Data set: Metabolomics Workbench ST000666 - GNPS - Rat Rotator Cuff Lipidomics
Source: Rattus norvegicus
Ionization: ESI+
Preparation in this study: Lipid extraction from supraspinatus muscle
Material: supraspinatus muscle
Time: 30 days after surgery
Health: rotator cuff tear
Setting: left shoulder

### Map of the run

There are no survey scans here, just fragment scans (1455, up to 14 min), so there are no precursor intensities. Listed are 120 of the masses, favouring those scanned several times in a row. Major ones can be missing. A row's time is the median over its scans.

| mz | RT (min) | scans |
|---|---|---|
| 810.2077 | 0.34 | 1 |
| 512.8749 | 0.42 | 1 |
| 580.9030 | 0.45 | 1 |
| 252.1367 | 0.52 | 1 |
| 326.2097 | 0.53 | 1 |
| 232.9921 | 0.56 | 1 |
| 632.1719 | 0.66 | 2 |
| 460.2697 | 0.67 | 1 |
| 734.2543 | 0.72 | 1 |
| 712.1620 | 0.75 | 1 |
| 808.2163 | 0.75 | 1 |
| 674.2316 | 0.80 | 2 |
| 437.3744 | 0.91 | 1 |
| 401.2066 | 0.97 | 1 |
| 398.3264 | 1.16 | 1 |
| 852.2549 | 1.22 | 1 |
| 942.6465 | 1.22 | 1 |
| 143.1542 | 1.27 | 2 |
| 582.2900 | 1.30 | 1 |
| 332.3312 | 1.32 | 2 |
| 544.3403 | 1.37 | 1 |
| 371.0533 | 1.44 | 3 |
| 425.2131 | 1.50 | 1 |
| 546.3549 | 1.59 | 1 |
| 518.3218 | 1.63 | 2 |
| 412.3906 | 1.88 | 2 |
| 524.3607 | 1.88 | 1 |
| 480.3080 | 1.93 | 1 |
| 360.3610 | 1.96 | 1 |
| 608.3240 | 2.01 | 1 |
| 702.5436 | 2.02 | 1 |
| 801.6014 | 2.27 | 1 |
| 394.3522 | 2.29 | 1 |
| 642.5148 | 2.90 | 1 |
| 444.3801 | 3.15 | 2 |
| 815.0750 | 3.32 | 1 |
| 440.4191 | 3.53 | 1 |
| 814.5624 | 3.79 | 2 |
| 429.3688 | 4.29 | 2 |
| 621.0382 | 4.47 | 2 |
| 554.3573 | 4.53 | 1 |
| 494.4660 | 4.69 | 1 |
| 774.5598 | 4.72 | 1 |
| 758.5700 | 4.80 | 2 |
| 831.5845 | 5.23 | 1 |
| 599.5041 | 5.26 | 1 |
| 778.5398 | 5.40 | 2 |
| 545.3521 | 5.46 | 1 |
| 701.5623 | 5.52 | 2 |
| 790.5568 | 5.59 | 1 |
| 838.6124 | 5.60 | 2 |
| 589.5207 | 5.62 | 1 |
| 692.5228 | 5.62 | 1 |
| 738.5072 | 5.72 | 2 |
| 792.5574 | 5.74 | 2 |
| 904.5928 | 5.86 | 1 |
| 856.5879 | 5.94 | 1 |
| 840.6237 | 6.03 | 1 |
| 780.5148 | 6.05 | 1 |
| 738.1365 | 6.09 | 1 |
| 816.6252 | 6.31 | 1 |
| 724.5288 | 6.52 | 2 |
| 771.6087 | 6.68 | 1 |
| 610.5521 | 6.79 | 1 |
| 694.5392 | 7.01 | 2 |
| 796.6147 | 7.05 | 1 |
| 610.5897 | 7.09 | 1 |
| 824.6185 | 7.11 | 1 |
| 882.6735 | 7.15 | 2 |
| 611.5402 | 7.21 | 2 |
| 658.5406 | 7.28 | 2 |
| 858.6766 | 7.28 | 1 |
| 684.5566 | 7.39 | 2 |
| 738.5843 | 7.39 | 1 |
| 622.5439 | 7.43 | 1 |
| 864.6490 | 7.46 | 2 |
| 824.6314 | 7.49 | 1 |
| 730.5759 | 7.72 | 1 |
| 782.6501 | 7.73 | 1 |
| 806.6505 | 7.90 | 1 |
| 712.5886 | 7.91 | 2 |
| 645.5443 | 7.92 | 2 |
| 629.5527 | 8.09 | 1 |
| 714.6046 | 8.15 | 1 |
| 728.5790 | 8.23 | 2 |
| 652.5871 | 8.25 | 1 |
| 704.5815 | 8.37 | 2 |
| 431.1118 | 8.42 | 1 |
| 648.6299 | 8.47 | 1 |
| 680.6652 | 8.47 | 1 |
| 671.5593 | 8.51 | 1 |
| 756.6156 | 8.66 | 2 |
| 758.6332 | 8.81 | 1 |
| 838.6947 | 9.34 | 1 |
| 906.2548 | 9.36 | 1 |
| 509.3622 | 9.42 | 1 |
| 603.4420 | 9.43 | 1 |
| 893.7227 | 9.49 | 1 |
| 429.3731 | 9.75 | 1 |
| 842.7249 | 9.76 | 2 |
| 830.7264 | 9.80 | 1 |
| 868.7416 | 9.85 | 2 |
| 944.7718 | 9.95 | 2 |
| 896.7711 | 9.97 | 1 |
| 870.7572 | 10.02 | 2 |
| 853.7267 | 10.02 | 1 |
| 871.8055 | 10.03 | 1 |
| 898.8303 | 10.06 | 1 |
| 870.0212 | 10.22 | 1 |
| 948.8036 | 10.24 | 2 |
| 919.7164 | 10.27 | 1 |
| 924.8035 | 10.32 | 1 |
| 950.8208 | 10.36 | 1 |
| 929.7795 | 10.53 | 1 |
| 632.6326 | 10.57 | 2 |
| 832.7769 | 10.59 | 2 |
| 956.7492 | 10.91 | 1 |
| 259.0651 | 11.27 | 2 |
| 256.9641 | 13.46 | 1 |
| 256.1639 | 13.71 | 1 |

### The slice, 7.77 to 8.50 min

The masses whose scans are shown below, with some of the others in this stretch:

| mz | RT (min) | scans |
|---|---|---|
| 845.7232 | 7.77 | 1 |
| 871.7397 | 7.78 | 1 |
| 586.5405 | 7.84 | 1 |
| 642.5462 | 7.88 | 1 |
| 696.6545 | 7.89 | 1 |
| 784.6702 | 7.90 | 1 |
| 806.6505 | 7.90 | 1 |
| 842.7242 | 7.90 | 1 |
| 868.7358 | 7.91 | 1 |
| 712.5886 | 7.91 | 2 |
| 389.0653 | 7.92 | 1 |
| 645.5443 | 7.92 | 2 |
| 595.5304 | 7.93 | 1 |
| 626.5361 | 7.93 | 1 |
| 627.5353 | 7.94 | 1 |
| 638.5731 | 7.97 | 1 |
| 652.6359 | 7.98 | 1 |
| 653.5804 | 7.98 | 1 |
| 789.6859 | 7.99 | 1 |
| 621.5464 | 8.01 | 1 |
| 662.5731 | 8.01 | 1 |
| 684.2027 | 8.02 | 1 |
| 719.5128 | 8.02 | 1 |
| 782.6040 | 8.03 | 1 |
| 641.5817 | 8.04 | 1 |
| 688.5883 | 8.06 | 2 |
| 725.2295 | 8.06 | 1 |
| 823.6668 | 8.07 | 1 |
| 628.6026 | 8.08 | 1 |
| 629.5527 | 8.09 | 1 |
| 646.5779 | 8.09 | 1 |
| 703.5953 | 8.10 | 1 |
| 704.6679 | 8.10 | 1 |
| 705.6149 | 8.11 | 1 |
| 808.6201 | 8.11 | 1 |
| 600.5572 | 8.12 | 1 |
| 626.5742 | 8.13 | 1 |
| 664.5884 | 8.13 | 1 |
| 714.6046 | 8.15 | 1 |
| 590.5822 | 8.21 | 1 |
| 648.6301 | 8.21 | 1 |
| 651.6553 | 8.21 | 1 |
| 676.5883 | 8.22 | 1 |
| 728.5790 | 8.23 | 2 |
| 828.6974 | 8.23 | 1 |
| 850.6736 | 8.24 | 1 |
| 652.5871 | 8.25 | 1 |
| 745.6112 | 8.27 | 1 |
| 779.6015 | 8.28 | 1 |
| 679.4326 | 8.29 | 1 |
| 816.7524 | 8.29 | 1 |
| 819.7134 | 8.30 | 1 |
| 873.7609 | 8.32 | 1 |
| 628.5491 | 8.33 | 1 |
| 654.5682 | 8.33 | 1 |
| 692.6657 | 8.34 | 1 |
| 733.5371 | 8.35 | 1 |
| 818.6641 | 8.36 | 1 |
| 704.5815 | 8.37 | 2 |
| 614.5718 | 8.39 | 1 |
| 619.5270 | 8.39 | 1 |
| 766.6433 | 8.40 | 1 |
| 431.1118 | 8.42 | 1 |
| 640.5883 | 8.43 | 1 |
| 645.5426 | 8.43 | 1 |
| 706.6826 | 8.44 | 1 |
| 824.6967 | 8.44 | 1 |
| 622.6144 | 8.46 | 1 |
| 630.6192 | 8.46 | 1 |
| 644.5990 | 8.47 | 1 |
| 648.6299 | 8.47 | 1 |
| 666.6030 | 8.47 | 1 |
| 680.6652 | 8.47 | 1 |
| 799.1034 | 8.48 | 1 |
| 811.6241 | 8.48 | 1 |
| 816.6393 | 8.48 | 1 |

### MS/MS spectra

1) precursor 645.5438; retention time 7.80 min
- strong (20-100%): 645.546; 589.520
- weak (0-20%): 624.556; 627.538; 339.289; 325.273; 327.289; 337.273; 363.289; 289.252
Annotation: Ion formula probably C41H73O5+.
Peaks: 289.252 C20H33O+; 325.273 C20H37O3+; 327.289 C20H39O3+; 337.273 C21H37O3+; 339.289 C21H39O3+; 363.289 C23H39O3+; 589.520 C38H69O4+; 627.538 C41H71O4+; 645.546 C41H73O5+ (precursor)

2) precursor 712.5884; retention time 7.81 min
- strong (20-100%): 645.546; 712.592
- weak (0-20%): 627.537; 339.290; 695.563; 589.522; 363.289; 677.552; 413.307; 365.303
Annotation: Ion formula probably C45H78NO5+.
Peaks: 339.290 C21H39O3+; 363.289 C23H39O3+; 627.537 C41H71O4+; 645.546 C41H73O5+; 677.552 C45H73O4+; 695.563 C45H75O5+; 712.592 C45H78NO5+ (precursor)

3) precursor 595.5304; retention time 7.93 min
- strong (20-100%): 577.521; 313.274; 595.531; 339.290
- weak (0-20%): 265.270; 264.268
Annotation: Ion formula probably C37H71O5+.
Peaks: 313.274 C19H37O3+; 339.290 C21H39O3+; 577.521 C37H69O4+; 595.531 C37H71O5+ (precursor)

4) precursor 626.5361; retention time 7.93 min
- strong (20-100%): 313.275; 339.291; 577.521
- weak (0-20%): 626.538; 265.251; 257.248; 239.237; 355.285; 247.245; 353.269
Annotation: The ion is C37H72NO6+.
Peaks: 239.237 C16H31O+; 257.248 C16H33O2+; 313.275 C19H37O3+; 339.291 C21H39O3+; 626.538 C37H72NO6+ (precursor)

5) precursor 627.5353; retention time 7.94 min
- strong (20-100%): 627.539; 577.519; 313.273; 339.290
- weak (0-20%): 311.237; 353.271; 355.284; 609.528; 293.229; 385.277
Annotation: Ion formula probably C41H71O4+.
Peaks: 311.237 C22H31O+; 313.273 C19H37O3+; 339.290 C21H39O3+; 353.271 C21H37O4+; 355.284 C21H39O4+; 577.519 C37H69O4+; 609.528 C41H69O3+; 627.539 C41H71O4+ (precursor)

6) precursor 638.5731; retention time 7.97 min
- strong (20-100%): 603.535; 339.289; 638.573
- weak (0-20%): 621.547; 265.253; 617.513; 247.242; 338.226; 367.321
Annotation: Level 3: DG 18:1_18:1 | C39H72O5 | [M+NH4]+.
Peaks: 265.253 C18H33O+; 339.289 C21H39O3+; 603.535 C39H71O4+; 621.547 C39H73O5+; 638.573 C39H76NO5+ (precursor)

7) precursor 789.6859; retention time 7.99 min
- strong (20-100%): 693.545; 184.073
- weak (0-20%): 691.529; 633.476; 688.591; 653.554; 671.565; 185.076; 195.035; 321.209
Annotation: [M+H]+ of SM 40:0;O2, C45H93N2O6P (rule-based lipid annotation).
Peaks: 184.073 C5H15NO4P+

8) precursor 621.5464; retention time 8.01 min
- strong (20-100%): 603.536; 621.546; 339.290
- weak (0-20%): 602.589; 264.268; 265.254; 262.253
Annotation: Comes out with scan 6, and together they fit one molecule, C39H72O5, as [M+NH4]+ there and [M+H]+ here. The ion is then C39H73O5+.
Peaks: 339.290 C21H39O3+; 603.536 C39H71O4+; 621.546 C39H73O5+ (precursor)

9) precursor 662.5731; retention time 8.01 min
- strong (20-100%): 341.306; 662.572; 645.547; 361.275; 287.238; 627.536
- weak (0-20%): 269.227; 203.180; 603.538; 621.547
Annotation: diacylglycerol; DG 18:0_20:4; C41H72O5; [M+NH4]+. Chain lengths come from the fragments; sn-positions and double-bond positions are open.
Peaks: 203.180 C15H23+; 269.227 C20H29+; 287.238 C20H31O+; 341.306 C21H41O3+; 361.275 C23H37O3+; 603.538 C39H71O4+; 621.547 C39H73O5+; 627.536 C41H71O4+; 645.547 C41H73O5+; 662.572 C41H76NO5+ (precursor)

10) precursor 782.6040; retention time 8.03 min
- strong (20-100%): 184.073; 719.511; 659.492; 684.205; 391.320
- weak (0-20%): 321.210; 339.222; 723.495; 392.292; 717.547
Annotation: The ion is best explained as C45H85NO7P+.
Peaks: 184.073 C5H15NO4P+; 321.210 C22H27NO+•; 391.320 C25H43O3+; 392.292 C20H43NO4P+

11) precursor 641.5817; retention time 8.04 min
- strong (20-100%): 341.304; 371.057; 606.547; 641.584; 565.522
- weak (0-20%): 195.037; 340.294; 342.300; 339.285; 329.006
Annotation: Ion formula probably C38H77N2O5+. Another ion of the same compound would help confirm this.
Peaks: 341.304 C21H41O3+; 342.300 C20H40NO3+; 565.522 C36H69O4+; 606.547 C38H72NO4+; 641.584 C38H77N2O5+ (precursor)

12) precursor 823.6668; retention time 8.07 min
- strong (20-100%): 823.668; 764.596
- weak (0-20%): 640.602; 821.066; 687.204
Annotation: [M+Na]+ of SM 41:1;O2, C46H93N2O6P.
Peaks: 764.596 C43H84NNaO6P+; 823.668 C46H93N2NaO6P+ (precursor)

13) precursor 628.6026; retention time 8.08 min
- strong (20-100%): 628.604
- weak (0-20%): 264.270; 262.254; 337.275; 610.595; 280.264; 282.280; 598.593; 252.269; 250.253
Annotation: The ion is C42H78NO2+.
Peaks: 250.253 C17H32N+; 252.269 C17H34N+; 262.254 C18H32N+; 264.270 C18H34N+; 280.264 C18H34NO+; 282.280 C18H36NO+; 598.593 C41H76NO+; 610.595 C42H76NO+; 628.604 C42H78NO2+ (precursor)

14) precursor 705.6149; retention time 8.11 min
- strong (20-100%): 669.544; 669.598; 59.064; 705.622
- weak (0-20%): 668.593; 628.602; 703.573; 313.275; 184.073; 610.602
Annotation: Ion formula probably C43H81N2O5+. Another ion of the same compound would help confirm this.

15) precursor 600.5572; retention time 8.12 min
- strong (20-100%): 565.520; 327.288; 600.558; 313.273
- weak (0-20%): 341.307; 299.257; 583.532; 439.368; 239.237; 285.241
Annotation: DG 33:0, C36H70O5, [M+NH4]+; diacylglycerol by its class-specific fragments.
Peaks: 239.237 C16H31O+; 299.257 C18H35O3+; 313.273 C19H37O3+; 327.288 C20H39O3+; 341.307 C21H41O3+; 565.520 C36H69O4+; 583.532 C36H71O5+; 600.558 C36H74NO5+ (precursor)

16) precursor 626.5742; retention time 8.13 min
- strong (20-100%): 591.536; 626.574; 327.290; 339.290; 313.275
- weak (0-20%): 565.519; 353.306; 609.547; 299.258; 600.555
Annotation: diacylglycerol; DG 35:1; C38H72O5; [M+NH4]+. Only the total of carbons and double bonds is known.
Peaks: 299.258 C18H35O3+; 313.275 C19H37O3+; 327.290 C20H39O3+; 339.290 C21H39O3+; 353.306 C22H41O3+; 565.519 C36H69O4+; 591.536 C38H71O4+; 600.555 C36H74NO5+; 609.547 C38H73O5+; 626.574 C38H76NO5+ (precursor)

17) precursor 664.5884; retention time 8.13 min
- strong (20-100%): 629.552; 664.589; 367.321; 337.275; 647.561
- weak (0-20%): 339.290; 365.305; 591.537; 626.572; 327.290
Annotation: Level 3: DG 38:3 | C41H74O5 | [M+NH4]+.
Peaks: 337.275 C21H37O3+; 339.290 C21H39O3+; 365.305 C23H41O3+; 367.321 C23H43O3+; 591.537 C38H71O4+; 626.572 C38H76NO5+; 629.552 C41H73O4+; 647.561 C41H75O5+; 664.589 C41H78NO5+ (precursor)

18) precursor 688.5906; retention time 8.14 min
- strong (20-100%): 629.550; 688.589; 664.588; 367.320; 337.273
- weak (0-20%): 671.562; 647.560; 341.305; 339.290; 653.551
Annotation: C43H78NO5+; most likely C43H74O5 as [M+NH4]+. No structure assigned.
Peaks: 337.273 C21H37O3+; 339.290 C21H39O3+; 341.305 C21H41O3+; 367.320 C23H43O3+; 629.550 C41H73O4+; 647.560 C41H75O5+; 653.551 C43H73O4+; 671.562 C43H75O5+; 688.589 C43H78NO5+ (precursor)

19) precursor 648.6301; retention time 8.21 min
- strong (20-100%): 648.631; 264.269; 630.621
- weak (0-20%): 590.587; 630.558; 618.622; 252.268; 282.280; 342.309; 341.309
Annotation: Lipid: Cer 18:1;O2/24:1 (C42H81NO3, [M+H]+). Double-bond positions are not determined.
Peaks: 252.268 C17H34N+; 264.269 C18H34N+; 282.280 C18H36NO+; 590.587 C39H76NO2+; 618.622 C41H80NO2+; 630.621 C42H80NO2+; 648.631 C42H82NO3+ (precursor)

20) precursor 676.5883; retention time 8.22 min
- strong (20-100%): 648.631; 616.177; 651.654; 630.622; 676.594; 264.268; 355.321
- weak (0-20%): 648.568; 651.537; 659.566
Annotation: Ion formula probably C42H78NO5+. Much of the strong signal is not assigned to this ion.

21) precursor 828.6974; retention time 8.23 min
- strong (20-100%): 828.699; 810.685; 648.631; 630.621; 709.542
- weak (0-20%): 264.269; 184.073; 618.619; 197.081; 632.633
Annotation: Tentative: HexCer 42:1;O3 (C48H93NO9, [M+H]+).
Peaks: 264.269 C18H34N+; 618.619 C41H80NO2+; 630.621 C42H80NO2+; 632.633 C42H82NO2+; 648.631 C42H82NO3+; 810.685 C48H92NO8+; 828.699 C48H94NO9+ (precursor)

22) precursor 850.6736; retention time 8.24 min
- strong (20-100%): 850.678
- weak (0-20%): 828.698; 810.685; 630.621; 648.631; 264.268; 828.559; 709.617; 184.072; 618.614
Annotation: Ion formula probably C48H93NNaO9+.
Peaks: 264.268 C18H34N+; 618.614 C39H81NNaO2+; 630.621 C42H80NO2+; 709.617 C47H81O4+; 850.678 C48H93NNaO9+ (precursor)

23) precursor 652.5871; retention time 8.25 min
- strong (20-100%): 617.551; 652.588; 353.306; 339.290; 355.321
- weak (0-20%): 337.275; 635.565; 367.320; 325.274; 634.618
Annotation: Lipid: DG 37:2 (C40H74O5, [M+NH4]+). Sum composition; the individual chains are not resolved.
Peaks: 325.274 C20H37O3+; 337.275 C21H37O3+; 339.290 C21H39O3+; 353.306 C22H41O3+; 355.321 C22H43O3+; 367.320 C23H43O3+; 617.551 C40H73O4+; 635.565 C40H75O5+; 652.588 C40H78NO5+ (precursor)

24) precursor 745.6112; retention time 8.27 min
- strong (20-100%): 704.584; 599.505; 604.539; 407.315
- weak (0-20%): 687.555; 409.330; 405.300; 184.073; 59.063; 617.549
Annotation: The ion is C45H81N2O6+. Another ion of the same compound would help confirm this.
Peaks: 405.300 C25H41O4+; 407.315 C25H43O4+; 599.505 C39H67O4+; 687.555 C43H75O6+; 704.584 C43H78NO6+

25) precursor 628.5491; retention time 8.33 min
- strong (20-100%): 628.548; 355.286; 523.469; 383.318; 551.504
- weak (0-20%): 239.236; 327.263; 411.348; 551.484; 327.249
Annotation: C37H74NO6+; most likely C37H70O6 as [M+NH4]+. No structure assigned.
Peaks: 355.286 C21H39O4+; 383.318 C23H43O4+; 551.504 C35H67O4+; 628.548 C37H74NO6+ (precursor)

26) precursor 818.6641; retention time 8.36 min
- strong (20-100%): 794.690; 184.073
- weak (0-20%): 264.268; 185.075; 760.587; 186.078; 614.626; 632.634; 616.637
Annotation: Ion formula probably C46H93NO8P+.

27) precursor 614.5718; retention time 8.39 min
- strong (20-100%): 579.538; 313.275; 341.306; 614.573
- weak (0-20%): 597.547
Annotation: Ion formula probably C37H76NO5+.
Peaks: 313.275 C19H37O3+; 341.306 C21H41O3+; 579.538 C37H71O4+; 614.573 C37H76NO5+ (precursor)

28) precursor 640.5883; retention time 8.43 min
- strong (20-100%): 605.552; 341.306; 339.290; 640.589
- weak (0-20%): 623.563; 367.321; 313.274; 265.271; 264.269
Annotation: DG 18:0_18:1, C39H74O5, [M+NH4]+; diacylglycerol by its class-specific fragments.
Peaks: 313.274 C19H37O3+; 339.290 C21H39O3+; 341.306 C21H41O3+; 367.321 C23H43O3+; 605.552 C39H73O4+; 623.563 C39H75O5+; 640.589 C39H78NO5+ (precursor)

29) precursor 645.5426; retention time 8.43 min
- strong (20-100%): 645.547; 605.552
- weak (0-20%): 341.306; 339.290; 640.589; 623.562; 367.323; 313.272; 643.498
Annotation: Comes out with scan 28, and the two masses fit one molecule, C39H74O5, as [M+NH4]+ there and [M+Na]+ here. That would make the ion C39H74NaO5+.
Peaks: 339.290 C21H39O3+; 341.306 C21H41O3+; 605.552 C39H73O4+; 645.547 C39H74NaO5+ (precursor)

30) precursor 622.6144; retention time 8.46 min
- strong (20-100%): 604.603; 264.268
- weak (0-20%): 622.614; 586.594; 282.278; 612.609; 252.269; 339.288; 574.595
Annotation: [M+H]+ of Cer 18:1;O2/22:0, C40H79NO3 (rule-based lipid annotation).
Peaks: 264.268 C18H34N+; 586.594 C40H76NO+; 604.603 C40H78NO2+; 622.614 C40H80NO3+ (precursor)

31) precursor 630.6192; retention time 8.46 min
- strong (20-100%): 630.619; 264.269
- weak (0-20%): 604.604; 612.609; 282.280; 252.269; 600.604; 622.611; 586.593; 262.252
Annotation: The ion is C42H80NO2+.
Peaks: 252.269 C17H34N+; 264.269 C18H34N+; 282.280 C18H36NO+; 604.604 C40H78NO2+; 612.609 C42H78NO+; 630.619 C42H80NO2+ (precursor)

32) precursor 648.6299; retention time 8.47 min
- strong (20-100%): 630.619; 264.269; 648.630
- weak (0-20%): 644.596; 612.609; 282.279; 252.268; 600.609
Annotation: The fragments point to ceramide: Cer 18:1;O2/24:1, C42H81NO3, [M+H]+. Double-bond positions are not determined.
Peaks: 264.269 C18H34N+; 282.279 C18H36NO+; 612.609 C42H78NO+; 630.619 C42H80NO2+; 648.630 C42H82NO3+ (precursor)

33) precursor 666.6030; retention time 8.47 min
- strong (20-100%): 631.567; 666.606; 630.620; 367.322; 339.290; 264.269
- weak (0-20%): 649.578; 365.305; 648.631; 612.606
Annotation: The ion is C41H80NO5+.
Peaks: 264.269 C18H34N+; 339.290 C21H39O3+; 365.305 C23H41O3+; 367.322 C23H43O3+; 631.567 C41H75O4+; 649.578 C41H77O5+; 666.606 C41H80NO5+ (precursor)

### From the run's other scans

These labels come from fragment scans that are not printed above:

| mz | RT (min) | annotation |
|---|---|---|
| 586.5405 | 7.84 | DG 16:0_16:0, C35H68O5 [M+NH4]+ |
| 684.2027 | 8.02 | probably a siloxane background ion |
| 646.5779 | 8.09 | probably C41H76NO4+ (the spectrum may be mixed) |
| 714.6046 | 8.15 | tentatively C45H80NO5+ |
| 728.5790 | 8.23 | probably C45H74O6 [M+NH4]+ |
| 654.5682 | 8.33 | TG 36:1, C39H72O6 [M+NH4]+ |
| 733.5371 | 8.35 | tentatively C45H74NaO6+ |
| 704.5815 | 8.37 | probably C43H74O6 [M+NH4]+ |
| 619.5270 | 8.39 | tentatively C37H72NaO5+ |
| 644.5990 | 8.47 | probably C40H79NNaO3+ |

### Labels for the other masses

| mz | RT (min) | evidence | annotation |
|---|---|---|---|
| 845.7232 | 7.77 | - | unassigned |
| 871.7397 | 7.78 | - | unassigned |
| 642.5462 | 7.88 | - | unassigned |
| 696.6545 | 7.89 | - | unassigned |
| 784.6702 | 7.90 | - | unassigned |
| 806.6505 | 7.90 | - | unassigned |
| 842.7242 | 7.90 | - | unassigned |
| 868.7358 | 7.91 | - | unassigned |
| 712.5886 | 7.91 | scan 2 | tentatively C45H78NO5+ |
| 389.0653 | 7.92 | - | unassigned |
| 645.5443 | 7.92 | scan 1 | tentatively C41H73O5+ |
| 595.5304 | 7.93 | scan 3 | tentatively C37H71O5+ |
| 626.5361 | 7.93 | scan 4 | C37H72NO6+ |
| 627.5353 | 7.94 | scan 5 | tentatively C41H71O4+ |
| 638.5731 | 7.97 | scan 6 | DG 18:1_18:1, C39H72O5 [M+NH4]+ |
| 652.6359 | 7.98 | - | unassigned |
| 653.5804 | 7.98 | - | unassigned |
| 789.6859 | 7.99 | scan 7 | SM 40:0;O2, C45H93N2O6P [M+H]+ |
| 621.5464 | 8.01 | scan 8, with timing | probably [M+H]+ of the molecule that gives 638.5731 (DG 18:1_18:1) |
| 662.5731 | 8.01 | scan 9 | DG 18:0_20:4, C41H72O5 [M+NH4]+ |
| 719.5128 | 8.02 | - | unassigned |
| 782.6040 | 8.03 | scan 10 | C45H85NO7P+ |
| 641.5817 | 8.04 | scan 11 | tentatively C38H77N2O5+ |
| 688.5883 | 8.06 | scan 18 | probably C43H74O5 [M+NH4]+ |
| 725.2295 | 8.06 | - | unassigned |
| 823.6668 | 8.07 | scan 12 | SM 41:1;O2, C46H93N2O6P [M+Na]+ |
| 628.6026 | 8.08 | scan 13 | C42H78NO2+ |
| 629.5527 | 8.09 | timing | probably [M+H-H2O]+ of the molecule that gives 664.5884 (DG 38:3) |
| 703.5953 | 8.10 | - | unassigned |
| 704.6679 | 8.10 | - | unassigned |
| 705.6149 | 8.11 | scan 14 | tentatively C43H81N2O5+ |
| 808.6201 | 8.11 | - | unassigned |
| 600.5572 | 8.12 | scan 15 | DG 33:0, C36H70O5 [M+NH4]+ |
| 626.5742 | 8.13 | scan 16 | DG 35:1, C38H72O5 [M+NH4]+ |
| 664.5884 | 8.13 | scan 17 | DG 38:3, C41H74O5 [M+NH4]+ |
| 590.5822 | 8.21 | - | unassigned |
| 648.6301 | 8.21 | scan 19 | Cer 18:1;O2/24:1, C42H81NO3 [M+H]+ |
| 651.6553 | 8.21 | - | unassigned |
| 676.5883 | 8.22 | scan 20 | tentatively C42H78NO5+ (the spectrum may be mixed) |
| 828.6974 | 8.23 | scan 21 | tentatively HexCer 42:1;O3 or an isomer, C48H93NO9 [M+H]+ |
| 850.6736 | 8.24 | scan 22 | tentatively C48H93NNaO9+ |
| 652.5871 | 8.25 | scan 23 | DG 37:2, C40H74O5 [M+NH4]+ |
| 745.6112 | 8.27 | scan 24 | probably C45H81N2O6+ |
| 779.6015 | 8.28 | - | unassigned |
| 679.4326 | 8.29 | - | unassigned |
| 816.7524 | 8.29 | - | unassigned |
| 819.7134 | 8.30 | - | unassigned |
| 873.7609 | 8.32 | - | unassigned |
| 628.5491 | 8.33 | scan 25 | probably C37H70O6 [M+NH4]+ |
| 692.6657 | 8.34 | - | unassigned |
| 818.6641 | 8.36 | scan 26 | tentatively C46H93NO8P+ |
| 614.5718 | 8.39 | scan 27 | tentatively C37H76NO5+ |
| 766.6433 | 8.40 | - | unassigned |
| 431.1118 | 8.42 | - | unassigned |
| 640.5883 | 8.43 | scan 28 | DG 18:0_18:1, C39H74O5 [M+NH4]+ |
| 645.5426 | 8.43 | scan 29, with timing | probably [M+Na]+ of the molecule that gives 640.5883 (DG 18:0_18:1) |
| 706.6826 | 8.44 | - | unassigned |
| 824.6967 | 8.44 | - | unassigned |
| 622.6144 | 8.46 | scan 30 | Cer 18:1;O2/22:0, C40H79NO3 [M+H]+ |
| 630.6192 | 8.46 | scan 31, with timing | probably [M+H-H2O]+ of the molecule that gives 648.6299 (Cer 18:1;O2/24:1) |
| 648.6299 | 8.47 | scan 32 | Cer 18:1;O2/24:1, C42H81NO3 [M+H]+ |
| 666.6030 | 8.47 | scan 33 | C41H80NO5+ |
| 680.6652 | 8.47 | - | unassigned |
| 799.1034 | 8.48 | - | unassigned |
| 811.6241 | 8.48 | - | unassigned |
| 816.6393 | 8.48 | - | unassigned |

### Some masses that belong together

- At 7.97 min, 2 masses probably come from one molecule, DG 18:1_18:1 (C39H72O5): 638.5731 [M+NH4]+ and 621.5464 [M+H]+.
- At 8.13 min, 2 masses probably come from one molecule, DG 38:3 (C41H74O5): 664.5884 [M+NH4]+ and 629.5527 [M+H-H2O]+.
- At 8.43 min, 2 masses probably come from one molecule, DG 18:0_18:1 (C39H74O5): 640.5883 [M+NH4]+ and 645.5426 [M+Na]+.
- At 8.47 min, 2 masses probably come from one molecule, Cer 18:1;O2/24:1 (C42H81NO3): 648.6299 [M+H]+ and 630.6192 [M+H-H2O]+.